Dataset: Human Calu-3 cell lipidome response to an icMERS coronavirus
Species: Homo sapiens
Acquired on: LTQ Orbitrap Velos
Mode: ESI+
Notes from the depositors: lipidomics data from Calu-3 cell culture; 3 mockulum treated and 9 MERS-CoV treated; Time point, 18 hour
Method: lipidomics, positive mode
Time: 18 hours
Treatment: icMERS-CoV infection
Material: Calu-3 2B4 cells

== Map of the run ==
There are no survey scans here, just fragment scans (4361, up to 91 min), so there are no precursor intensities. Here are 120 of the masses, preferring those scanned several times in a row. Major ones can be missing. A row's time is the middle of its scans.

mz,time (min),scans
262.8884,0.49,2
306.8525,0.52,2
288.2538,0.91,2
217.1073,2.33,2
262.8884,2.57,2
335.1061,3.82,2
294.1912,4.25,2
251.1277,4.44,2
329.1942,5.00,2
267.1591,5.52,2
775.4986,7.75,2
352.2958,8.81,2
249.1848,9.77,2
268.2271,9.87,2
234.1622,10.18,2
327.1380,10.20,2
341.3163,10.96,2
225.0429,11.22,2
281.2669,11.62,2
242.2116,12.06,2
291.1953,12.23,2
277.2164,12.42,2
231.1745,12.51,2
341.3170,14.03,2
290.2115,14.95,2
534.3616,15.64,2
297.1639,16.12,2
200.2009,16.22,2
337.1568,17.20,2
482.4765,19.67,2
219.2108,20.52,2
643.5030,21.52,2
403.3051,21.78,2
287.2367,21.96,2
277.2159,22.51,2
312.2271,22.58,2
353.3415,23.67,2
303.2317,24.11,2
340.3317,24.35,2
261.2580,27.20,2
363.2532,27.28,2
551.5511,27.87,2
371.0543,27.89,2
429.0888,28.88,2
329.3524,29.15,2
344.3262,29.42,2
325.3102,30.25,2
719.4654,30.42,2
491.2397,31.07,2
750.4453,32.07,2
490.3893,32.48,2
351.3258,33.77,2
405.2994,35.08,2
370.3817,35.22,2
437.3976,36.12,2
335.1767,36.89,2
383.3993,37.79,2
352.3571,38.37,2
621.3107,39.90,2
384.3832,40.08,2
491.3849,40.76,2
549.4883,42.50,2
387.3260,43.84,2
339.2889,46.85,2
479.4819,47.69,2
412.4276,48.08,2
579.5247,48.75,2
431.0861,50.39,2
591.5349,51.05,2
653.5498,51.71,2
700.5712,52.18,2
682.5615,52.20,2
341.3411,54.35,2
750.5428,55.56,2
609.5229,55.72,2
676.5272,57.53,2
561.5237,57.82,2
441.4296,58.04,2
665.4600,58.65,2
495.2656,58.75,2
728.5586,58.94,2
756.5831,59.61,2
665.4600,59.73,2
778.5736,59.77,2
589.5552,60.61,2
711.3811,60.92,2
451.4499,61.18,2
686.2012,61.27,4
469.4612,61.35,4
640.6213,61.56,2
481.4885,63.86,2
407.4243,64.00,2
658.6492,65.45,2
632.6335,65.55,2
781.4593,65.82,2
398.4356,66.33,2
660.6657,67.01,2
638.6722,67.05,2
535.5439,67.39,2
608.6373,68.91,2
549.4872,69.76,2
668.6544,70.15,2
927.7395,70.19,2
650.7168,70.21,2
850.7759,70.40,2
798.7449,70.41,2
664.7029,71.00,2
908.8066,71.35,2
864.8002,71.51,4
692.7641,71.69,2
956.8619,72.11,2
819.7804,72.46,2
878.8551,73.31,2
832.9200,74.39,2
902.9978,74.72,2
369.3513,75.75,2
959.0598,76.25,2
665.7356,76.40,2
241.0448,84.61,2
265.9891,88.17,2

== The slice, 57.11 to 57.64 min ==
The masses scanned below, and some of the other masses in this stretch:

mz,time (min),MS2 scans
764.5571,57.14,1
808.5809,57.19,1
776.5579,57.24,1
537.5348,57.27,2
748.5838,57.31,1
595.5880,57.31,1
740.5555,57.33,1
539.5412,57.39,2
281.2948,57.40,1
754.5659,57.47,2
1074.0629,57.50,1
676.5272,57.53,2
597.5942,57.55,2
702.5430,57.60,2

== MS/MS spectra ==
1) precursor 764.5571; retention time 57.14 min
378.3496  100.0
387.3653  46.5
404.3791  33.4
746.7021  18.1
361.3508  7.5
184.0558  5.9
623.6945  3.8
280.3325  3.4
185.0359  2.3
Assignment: Tentatively the lipid PC 36:4 (C44H80NO8P, [M+H-H2O]+). This scan alone may not settle the call.

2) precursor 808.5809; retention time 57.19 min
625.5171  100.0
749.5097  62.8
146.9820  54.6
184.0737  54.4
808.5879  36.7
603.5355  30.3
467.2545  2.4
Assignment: Assigned product ions: 749.5097 C41H75NaO8P+, 603.5355 C39H71O4+, 146.9820 C2H5NaO4P+. Ion formula probably C44H84NNaO8P+. Class: Glycerophospholipids.

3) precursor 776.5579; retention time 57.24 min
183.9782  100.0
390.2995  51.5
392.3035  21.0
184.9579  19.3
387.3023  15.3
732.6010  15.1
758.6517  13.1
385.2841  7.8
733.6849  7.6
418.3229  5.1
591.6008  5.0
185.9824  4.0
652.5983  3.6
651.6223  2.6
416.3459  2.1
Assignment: Ion formula probably C45H79NO7P+. This scan alone may not settle the call.

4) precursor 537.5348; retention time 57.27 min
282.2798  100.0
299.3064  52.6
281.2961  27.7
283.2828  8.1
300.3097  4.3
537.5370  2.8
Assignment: Assigned ions: 299.3064 C18H39N2O+, 282.2798 C18H36NO+, 281.2961 C18H37N2+. [M+H]+ of C34H68N2O2; a weak lead is N-[2-(hexadecanoylamino)ethyl]hexadecanamide, CCCCCCCCCCCCCCCC(=O)NCCNC(=O)CCCCCCCCCCCCCCC or something close to it.

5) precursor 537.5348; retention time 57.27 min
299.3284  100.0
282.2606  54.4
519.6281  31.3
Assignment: Ion formula probably C34H69N2O2+. This scan alone may not settle the call.

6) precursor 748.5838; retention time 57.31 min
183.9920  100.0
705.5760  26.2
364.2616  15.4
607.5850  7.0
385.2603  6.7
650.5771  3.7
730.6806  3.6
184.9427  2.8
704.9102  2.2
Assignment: Ion formula probably C41H83NO8P+. Class: Glycerophospholipids. This scan alone may not settle the call.

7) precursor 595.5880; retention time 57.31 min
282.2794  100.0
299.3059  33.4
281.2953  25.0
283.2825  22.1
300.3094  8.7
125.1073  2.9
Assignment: Ranked ion formulas (unconfirmed): C36H75N4O2+ 0.20.

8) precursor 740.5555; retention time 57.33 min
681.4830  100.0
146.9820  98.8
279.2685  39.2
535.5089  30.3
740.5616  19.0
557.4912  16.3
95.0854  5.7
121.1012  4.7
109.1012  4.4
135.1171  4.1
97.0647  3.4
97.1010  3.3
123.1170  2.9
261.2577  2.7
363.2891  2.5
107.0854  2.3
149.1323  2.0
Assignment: Peaks explained: 681.4830 C37H71NaO7P+, 146.9820 C2H5NaO4P+. Likely formula C40H80NO7P ([M+Na]+, ion C40H80NNaO7P+). Class: Glycerophospholipids.

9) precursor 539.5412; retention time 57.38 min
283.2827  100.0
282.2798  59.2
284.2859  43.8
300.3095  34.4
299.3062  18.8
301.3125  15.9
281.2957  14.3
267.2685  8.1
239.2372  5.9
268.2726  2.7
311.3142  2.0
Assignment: Ion formula probably C34H69N2O2+. The selected precursor is its M+2 isotope peak.

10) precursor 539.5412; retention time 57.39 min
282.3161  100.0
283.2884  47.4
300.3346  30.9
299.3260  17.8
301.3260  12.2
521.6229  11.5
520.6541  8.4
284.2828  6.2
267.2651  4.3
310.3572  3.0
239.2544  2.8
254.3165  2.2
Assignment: Likely formula C34H68N2O2 ([M+H]+, ion C34H69N2O2+). The selected precursor is its M+2 isotope peak.

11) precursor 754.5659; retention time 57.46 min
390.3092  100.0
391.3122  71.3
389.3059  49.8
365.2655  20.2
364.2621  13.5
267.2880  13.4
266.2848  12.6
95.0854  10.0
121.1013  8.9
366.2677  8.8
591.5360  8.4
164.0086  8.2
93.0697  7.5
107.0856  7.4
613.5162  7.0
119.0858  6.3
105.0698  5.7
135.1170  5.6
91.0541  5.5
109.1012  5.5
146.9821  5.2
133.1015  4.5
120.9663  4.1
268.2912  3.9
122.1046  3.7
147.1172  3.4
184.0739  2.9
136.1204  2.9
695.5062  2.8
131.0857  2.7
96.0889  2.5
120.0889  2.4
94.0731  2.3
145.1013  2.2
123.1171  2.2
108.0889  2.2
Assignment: Small ions: 121.1013 C9H13+, 119.0858 C9H11+, 107.0856 C8H11+, 95.0854 C7H11+, 93.0697 C7H9+.

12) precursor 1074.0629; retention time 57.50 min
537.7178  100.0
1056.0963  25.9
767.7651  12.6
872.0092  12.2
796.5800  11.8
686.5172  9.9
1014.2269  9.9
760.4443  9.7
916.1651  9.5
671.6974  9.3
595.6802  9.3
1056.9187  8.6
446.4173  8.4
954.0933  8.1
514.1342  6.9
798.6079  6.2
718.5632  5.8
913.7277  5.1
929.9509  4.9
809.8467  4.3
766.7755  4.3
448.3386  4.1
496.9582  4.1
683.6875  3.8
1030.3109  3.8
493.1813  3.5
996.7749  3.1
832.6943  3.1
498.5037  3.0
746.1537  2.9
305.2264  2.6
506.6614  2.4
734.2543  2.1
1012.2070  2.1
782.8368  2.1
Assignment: Ion formula probably C68H137N4O4+. This ion alone may not settle the call. Much of the strong signal is not assigned to this ion.

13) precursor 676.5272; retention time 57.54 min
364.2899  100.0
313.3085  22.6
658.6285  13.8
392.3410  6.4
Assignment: Composition C37H75NO7P+; not identified further. Class: Glycerophospholipids. This scan alone may not settle the call.

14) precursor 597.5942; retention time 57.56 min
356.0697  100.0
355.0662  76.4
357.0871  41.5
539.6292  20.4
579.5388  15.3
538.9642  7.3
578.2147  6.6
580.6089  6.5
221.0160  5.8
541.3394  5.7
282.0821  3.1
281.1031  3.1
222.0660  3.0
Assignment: Reads as siloxane background ion. This scan alone may not settle the call.

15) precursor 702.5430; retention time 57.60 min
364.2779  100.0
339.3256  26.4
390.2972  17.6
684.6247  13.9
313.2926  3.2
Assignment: Likely formula C39H76NO7P ([M+H]+, ion C39H77NO7P+). This scan alone may not settle the call.

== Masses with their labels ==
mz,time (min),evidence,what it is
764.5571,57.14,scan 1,"tentatively PC 36:4, C44H80NO8P [M+H-H2O]+"
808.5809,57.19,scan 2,tentatively C44H84NNaO8P+
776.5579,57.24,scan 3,tentatively C45H79NO7P+
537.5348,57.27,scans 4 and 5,"tentatively N-[2-(hexadecanoylamino)ethyl]hexadecanamide or an isomer, C34H68N2O2 [M+H]+, usually a lab contaminant"
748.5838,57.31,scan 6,tentatively C41H83NO8P+
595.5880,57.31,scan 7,unknown
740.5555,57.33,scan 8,probably C40H80NO7P [M+Na]+
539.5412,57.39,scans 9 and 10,perhaps an isotope peak of C34H69N2O2+
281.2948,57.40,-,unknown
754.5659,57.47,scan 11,unknown
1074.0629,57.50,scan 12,tentatively C68H137N4O4+ (the spectrum may be mixed)
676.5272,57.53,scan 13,probably C37H75NO7P+
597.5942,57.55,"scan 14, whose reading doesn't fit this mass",unknown
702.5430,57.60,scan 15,probably C39H76NO7P [M+H]+